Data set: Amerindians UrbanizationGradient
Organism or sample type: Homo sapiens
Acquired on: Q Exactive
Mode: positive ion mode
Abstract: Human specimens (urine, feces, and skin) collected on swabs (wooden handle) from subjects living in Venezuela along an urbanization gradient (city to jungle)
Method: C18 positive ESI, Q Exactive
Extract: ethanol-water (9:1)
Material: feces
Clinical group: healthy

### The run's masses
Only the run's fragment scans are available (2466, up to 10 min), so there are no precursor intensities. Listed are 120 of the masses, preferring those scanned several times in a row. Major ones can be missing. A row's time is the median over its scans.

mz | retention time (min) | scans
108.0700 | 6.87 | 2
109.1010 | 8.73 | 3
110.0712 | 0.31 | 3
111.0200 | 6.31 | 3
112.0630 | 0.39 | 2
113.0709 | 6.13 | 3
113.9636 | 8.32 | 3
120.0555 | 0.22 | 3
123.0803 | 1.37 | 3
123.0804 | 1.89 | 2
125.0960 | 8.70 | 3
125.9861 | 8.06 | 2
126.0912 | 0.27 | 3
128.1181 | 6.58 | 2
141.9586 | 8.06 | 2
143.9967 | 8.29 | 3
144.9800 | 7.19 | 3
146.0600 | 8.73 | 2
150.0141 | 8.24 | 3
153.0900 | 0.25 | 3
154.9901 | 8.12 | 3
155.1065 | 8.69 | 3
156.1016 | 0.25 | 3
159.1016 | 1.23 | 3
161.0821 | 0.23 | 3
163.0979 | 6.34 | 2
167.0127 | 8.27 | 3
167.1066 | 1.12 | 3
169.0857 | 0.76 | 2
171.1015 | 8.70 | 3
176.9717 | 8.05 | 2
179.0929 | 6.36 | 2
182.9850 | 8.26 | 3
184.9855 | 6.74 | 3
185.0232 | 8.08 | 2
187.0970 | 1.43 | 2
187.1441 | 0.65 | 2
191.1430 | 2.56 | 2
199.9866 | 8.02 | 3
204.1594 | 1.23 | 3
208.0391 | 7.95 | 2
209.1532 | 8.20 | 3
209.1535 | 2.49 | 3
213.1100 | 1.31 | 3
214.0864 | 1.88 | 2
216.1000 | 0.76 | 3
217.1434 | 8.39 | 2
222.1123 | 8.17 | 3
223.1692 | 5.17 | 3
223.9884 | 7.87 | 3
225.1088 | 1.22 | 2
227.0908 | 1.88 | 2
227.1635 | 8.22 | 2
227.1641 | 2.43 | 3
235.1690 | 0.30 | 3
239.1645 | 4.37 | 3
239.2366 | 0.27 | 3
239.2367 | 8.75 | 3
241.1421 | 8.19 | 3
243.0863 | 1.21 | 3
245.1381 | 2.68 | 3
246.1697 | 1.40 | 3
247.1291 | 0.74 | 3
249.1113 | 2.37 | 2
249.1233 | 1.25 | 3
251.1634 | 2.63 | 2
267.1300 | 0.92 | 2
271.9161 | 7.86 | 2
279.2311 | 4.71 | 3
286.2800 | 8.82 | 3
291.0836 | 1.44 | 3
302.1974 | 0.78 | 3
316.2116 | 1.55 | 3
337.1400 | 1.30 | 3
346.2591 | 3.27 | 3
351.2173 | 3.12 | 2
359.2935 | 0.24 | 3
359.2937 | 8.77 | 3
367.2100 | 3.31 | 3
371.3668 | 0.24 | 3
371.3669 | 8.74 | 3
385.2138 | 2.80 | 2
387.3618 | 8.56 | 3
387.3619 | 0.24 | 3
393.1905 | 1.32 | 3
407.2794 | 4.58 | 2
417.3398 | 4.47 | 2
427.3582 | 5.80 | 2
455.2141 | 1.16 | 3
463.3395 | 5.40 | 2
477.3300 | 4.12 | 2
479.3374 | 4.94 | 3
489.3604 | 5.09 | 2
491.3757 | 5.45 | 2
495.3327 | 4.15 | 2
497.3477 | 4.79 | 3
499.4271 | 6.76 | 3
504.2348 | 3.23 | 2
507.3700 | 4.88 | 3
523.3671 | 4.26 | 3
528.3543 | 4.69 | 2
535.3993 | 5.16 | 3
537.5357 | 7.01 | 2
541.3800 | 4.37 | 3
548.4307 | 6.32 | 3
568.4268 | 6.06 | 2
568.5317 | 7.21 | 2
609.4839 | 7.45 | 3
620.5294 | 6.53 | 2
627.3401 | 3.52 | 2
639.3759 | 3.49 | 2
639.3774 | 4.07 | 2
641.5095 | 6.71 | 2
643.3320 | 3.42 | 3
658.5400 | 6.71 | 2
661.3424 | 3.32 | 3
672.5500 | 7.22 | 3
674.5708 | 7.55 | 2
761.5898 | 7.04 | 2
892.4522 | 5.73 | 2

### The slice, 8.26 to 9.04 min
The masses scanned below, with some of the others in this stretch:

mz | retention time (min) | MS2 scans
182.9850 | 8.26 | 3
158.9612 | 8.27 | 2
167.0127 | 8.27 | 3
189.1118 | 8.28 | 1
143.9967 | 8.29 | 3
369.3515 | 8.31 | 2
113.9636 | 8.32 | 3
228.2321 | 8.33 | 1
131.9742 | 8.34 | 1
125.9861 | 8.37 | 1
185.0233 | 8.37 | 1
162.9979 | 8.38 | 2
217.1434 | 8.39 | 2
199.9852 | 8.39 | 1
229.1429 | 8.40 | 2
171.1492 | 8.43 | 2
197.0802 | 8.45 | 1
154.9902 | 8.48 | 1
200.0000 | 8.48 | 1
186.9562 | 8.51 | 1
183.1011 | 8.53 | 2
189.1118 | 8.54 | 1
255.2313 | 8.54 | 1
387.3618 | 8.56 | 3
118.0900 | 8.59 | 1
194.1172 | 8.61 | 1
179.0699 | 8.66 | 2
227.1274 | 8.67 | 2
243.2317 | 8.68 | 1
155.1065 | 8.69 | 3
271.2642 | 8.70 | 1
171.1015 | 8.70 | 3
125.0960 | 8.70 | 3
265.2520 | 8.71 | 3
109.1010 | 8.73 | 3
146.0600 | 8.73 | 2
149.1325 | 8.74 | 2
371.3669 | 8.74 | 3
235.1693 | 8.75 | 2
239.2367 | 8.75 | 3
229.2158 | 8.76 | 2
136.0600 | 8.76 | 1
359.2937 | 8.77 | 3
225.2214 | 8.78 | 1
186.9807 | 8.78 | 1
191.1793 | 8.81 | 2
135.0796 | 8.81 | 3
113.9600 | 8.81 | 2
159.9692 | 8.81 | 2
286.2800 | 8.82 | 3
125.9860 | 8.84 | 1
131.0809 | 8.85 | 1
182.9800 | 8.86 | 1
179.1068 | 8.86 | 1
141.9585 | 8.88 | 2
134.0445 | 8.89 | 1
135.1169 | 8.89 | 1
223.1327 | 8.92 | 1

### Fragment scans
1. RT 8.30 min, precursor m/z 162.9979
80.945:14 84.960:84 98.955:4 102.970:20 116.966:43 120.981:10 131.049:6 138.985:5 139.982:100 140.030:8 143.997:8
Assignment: Reads as inorganic or metal-containing ion. A better scan would help confirm this.

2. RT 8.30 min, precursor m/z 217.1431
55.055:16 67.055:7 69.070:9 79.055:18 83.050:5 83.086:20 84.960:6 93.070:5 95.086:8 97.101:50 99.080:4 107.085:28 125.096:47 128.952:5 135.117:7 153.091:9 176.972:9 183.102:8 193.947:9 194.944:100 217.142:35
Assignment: Ion C11H21O4+, likely [M+H]+ of C11H20O4; structure open.
Annotated peaks: 55.055 C4H7+; 67.055 C5H7+; 69.070 C5H9+; 79.055 C6H7+; 83.050 C5H7O+; 83.086 C6H11+; 93.070 C7H9+; 95.086 C7H11+; 97.101 C7H13+; 99.080 C6H11O+; 107.085 C8H11+; 125.096 C8H13O+; 153.091 C9H13O2+; 183.102 C10H15O3+; 217.142 precursor
Ranked candidates for C11H20O4 [M+H]+: Dimethyl azelate, COC(=O)CCCCCCCC(=O)OC: 0.18; azelaic acid monoethyl ester, CCOC(=O)CCCCCCCC(=O)O: 0.18; other: 0.64

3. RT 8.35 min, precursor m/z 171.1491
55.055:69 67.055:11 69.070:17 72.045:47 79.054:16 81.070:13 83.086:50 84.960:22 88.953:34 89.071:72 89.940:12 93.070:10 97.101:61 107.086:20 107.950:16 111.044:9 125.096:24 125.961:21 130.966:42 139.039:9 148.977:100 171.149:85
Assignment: Ion C9H19N2O+, likely [M+H]+ of C9H18N2O; structure open.
Annotated peaks: 55.055 C4H7+; 67.055 C5H7+; 69.070 C5H9+; 72.045 C3H6NO+; 79.054 C6H7+; 81.070 C6H9+; 83.086 C6H11+; 89.071 C3H9N2O+; 93.070 C7H9+; 97.101 C7H13+; 107.086 C8H11+; 125.096 C8H13O+; 171.149 precursor
Ranked candidates for C9H18N2O [M+H]+: 3-Cyclohexyl-1,1-dimethylurea, CN(C)C(=O)NC1CCCCC1: 0.10; other: 0.90

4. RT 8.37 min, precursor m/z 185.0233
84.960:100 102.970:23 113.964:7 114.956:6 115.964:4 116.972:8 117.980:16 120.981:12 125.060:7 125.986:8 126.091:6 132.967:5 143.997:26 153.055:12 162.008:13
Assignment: Reads as inorganic or metal-containing ion.

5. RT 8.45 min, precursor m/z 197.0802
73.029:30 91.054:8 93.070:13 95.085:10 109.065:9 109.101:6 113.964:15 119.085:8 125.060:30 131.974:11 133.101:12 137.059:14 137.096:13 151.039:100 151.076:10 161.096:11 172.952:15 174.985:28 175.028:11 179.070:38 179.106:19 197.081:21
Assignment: Ion C10H13O4+, likely [M+H]+ of C10H12O4; structure open.
Annotated peaks: 73.029 C3H5O2+; 91.054 C7H7+; 93.070 C7H9+; 95.085 C7H11+; 109.065 C7H9O+; 109.101 C8H13+; 119.085 C9H11+; 125.060 C7H9O2+; 137.059 C8H9O2+; 151.039 C8H7O3+; 151.076 C9H11O2+; 179.070 C10H11O3+; 197.081 precursor

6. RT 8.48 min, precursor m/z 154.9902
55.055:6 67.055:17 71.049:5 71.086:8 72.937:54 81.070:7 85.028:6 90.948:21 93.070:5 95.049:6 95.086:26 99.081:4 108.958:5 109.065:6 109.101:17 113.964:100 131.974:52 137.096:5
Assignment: Likely iron adduct ion: FeC4H7N2O+.

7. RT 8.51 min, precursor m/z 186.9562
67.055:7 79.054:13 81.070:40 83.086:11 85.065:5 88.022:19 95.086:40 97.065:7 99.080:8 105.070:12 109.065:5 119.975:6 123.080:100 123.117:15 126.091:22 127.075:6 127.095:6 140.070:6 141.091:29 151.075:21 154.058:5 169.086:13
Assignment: Reads as inorganic or metal-containing ion. A better scan would help confirm this.

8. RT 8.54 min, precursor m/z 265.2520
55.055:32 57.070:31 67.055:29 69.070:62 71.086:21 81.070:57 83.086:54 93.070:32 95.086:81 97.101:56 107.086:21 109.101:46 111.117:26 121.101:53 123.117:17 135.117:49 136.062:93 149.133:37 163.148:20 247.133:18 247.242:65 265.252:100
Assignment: The ion is C18H33O+. Class: Fatty Acyls.
Annotated peaks: 55.055 C4H7+; 57.070 C4H9+; 67.055 C5H7+; 69.070 C5H9+; 71.086 C5H11+; 81.070 C6H9+; 83.086 C6H11+; 93.070 C7H9+; 95.086 C7H11+; 97.101 C7H13+; 107.086 C8H11+; 109.101 C8H13+; 111.117 C8H15+; 123.117 C9H15+; 149.133 C11H17+; 163.148 C12H19+; 247.242 C18H31+; 265.252 precursor

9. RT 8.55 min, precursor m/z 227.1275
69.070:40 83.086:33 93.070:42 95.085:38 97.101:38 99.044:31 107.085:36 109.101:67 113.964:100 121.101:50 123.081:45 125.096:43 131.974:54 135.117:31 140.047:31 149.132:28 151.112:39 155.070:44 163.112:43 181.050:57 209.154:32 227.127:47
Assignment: Ion formula probably C12H19O4+. A better scan would help confirm this.
Annotated peaks: 69.070 C5H9+; 83.086 C6H11+; 93.070 C7H9+; 95.085 C7H11+; 97.101 C7H13+; 99.044 C5H7O2+; 107.085 C8H11+; 109.101 C8H13+; 123.081 C8H11O+; 125.096 C8H13O+; 140.047 C7H8O3+•; 149.132 C11H17+; 151.112 C10H15O+; 155.070 C8H11O3+; 163.112 C11H15O+; 227.127 precursor

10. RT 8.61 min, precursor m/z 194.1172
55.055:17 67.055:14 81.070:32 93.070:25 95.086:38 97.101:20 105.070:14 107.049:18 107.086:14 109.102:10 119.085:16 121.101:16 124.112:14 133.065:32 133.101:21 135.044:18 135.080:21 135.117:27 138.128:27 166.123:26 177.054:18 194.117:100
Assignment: Ion formula probably C11H16NO2+.
Annotated peaks: 55.055 C4H7+; 67.055 C5H7+; 81.070 C6H9+; 93.070 C7H9+; 95.086 C7H11+; 97.101 C7H13+; 105.070 C8H9+; 107.049 C7H7O+; 107.086 C8H11+; 109.102 C8H13+; 119.085 C9H11+; 124.112 C8H14N+; 133.065 C9H9O+; 135.044 C8H7O2+; 135.080 C9H11O+; 138.128 C9H16N+; 166.123 C10H16NO+; 194.117 precursor

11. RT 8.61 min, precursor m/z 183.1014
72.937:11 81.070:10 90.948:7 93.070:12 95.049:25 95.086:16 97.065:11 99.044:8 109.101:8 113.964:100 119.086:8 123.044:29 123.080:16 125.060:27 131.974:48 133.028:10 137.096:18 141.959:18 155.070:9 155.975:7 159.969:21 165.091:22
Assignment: Ion C10H15O3+, likely [M+H]+ of C10H14O3; structure open. Some main peaks are unassigned, so the spectrum may be mixed.

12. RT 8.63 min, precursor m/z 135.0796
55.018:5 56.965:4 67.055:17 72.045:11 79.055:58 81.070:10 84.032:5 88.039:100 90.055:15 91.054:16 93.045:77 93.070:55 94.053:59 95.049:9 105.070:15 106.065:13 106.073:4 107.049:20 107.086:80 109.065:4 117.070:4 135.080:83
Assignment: The ion is C9H11O+. A better scan would help confirm this.

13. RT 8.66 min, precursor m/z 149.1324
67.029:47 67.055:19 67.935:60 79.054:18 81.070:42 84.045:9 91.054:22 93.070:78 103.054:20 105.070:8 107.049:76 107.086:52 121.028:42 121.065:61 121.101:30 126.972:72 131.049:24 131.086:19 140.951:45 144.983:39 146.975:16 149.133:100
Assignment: The ion is C11H17+.

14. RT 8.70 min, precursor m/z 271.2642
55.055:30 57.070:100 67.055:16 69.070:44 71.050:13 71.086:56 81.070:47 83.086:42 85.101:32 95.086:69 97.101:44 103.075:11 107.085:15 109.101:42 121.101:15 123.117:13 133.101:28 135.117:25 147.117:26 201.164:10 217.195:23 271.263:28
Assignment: Ion C17H35O2+, likely [M+H]+ of C17H34O2; structure open. Class: Fatty Acyls.
Annotated peaks: 55.055 C4H7+; 57.070 C4H9+; 67.055 C5H7+; 69.070 C5H9+; 71.050 C4H7O+; 71.086 C5H11+; 81.070 C6H9+; 83.086 C6H11+; 85.101 C6H13+; 95.086 C7H11+; 97.101 C7H13+; 103.075 C5H11O2+; 107.085 C8H11+; 109.101 C8H13+; 123.117 C9H15+; 271.263 precursor
Ranked candidates for C17H34O2 [M+H]+: Methyl hexadecanoate, CCCCCCCCCCCCCCCC(=O)OC: 0.29; other: 0.71

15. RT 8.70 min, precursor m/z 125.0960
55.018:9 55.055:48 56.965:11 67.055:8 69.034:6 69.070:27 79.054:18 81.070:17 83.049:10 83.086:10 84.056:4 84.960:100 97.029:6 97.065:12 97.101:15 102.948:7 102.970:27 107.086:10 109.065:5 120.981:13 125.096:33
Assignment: Ion C8H13O+, likely [M+H]+ of C8H12O; structure open.

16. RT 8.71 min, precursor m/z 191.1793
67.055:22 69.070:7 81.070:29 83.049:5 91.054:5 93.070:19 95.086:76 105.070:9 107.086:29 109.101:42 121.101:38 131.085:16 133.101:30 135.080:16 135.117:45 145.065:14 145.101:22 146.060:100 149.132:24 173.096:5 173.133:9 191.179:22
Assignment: The ion is C14H23+.
Annotated peaks: 67.055 C5H7+; 69.070 C5H9+; 81.070 C6H9+; 91.054 C7H7+; 93.070 C7H9+; 95.086 C7H11+; 105.070 C8H9+; 107.086 C8H11+; 109.101 C8H13+; 149.132 C11H17+; 191.179 precursor

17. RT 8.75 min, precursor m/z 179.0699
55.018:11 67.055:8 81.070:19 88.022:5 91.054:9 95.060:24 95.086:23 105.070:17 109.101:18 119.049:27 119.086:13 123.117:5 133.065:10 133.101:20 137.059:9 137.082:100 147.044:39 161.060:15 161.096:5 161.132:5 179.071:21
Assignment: The ion is C10H11O3+.
Annotated peaks: 55.018 C3H3O+; 67.055 C5H7+; 81.070 C6H9+; 91.054 C7H7+; 95.086 C7H11+; 105.070 C8H9+; 119.049 C8H7O+; 133.065 C9H9O+; 137.059 C8H9O2+; 147.044 C9H7O2+; 161.060 C10H9O2+; 179.071 precursor

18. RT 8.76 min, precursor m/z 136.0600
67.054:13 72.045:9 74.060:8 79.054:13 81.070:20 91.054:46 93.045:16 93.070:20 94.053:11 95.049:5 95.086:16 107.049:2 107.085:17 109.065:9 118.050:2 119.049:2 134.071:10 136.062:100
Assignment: Mass differences fit CH2O2 + H2O to 72.045. Low-mass fragments fit 93.045 C5H5N2+, 74.060 C3H8NO+, 72.045 C3H6NO+, 67.054 C5H7+.

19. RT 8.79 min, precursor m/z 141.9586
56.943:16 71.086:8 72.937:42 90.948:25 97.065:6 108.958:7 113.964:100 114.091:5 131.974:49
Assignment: Reads as inorganic or metal-containing ion.

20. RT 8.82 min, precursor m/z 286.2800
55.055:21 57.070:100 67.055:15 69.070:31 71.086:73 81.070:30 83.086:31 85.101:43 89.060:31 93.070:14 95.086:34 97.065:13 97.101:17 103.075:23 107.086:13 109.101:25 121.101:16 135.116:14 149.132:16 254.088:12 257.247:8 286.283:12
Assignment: Low-mass fragments fit 85.101 C6H13+, 83.086 C6H11+, 81.070 C6H9+, 71.086 C5H11+, 69.070 C5H9+, 67.055 C5H7+, 57.070 C4H9+, 55.055 C4H7+.

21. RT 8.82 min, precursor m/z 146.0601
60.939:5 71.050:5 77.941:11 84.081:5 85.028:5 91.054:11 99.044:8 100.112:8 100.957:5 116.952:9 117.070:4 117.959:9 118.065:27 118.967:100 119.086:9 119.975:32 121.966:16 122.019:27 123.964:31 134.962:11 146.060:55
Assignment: Ion formula probably C9H8NO+. Some main peaks are unassigned, so the spectrum may be mixed.

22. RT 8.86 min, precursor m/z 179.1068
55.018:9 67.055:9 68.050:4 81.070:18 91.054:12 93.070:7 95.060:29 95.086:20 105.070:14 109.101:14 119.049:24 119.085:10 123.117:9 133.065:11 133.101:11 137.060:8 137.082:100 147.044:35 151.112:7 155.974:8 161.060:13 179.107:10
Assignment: The ion is C11H15O2+.

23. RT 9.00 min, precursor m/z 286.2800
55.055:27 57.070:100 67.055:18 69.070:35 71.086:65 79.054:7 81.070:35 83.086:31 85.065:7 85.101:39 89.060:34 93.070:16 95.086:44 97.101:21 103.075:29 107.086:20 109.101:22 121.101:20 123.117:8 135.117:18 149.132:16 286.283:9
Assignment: Low-mass fragments fit 85.101 C6H13+, 83.086 C6H11+, 81.070 C6H9+, 79.054 C6H7+, 71.086 C5H11+, 69.070 C5H9+, 67.055 C5H7+, 57.070 C4H9+, 55.055 C4H7+.

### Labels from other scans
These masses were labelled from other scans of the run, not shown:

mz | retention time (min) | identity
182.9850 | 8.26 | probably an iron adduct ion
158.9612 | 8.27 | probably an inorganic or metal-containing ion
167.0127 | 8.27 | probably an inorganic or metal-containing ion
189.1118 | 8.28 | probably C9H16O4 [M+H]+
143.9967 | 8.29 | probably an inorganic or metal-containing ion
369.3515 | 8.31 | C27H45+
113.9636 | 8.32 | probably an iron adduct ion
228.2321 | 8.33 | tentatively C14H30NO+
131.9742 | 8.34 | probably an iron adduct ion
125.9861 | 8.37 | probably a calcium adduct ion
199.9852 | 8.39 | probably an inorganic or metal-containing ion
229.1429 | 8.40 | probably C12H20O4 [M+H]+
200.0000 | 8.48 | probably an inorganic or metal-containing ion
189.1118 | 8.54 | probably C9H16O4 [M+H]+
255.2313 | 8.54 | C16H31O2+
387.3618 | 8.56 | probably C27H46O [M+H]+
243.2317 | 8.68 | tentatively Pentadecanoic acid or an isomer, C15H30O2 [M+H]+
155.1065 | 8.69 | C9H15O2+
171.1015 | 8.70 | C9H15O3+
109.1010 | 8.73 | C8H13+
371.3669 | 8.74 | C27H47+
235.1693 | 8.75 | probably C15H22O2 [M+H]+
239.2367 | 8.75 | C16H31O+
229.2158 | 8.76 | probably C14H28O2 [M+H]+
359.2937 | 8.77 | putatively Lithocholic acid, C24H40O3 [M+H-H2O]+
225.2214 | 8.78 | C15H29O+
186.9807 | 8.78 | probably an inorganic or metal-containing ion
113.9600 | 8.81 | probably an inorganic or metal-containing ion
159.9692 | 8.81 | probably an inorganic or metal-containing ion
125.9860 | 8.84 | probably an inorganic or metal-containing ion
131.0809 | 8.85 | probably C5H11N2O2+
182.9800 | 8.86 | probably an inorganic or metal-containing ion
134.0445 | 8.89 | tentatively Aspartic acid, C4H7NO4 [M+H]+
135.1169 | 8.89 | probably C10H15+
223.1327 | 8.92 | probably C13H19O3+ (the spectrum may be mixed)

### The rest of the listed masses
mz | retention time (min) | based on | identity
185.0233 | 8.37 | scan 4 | probably an inorganic or metal-containing ion
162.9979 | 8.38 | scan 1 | probably an inorganic or metal-containing ion
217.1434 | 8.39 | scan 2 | probably C11H20O4 [M+H]+
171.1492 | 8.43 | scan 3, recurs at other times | probably C9H18N2O [M+H]+ (perhaps background, or a peak's tail)
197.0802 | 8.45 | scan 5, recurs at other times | probably C10H12O4 [M+H]+ (perhaps background, or a peak's tail)
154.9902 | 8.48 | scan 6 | probably an iron adduct ion
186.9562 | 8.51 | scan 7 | probably an inorganic or metal-containing ion
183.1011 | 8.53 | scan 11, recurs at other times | probably C10H14O3 [M+H]+ (the spectrum may be mixed) (perhaps background, or a peak's tail)
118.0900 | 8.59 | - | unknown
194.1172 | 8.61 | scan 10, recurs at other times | tentatively C11H16NO2+ (perhaps background, or a peak's tail)
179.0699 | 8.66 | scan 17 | C10H11O3+
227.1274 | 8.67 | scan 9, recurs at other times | tentatively C12H19O4+ (perhaps background, or a peak's tail)
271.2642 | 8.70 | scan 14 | probably C17H34O2 [M+H]+
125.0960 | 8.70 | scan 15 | probably C8H12O [M+H]+
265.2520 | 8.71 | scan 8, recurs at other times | C18H33O+ (perhaps background, or a peak's tail)
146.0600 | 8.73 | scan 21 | tentatively C9H8NO+ (the spectrum may be mixed)
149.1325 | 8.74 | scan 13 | probably C11H17+
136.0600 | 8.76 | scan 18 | unknown
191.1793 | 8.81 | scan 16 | C14H23+
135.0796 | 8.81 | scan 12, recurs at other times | probably C9H11O+ (perhaps background, or a peak's tail)
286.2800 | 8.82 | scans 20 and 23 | unknown
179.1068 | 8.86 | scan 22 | probably C11H15O2+
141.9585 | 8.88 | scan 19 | probably an inorganic or metal-containing ion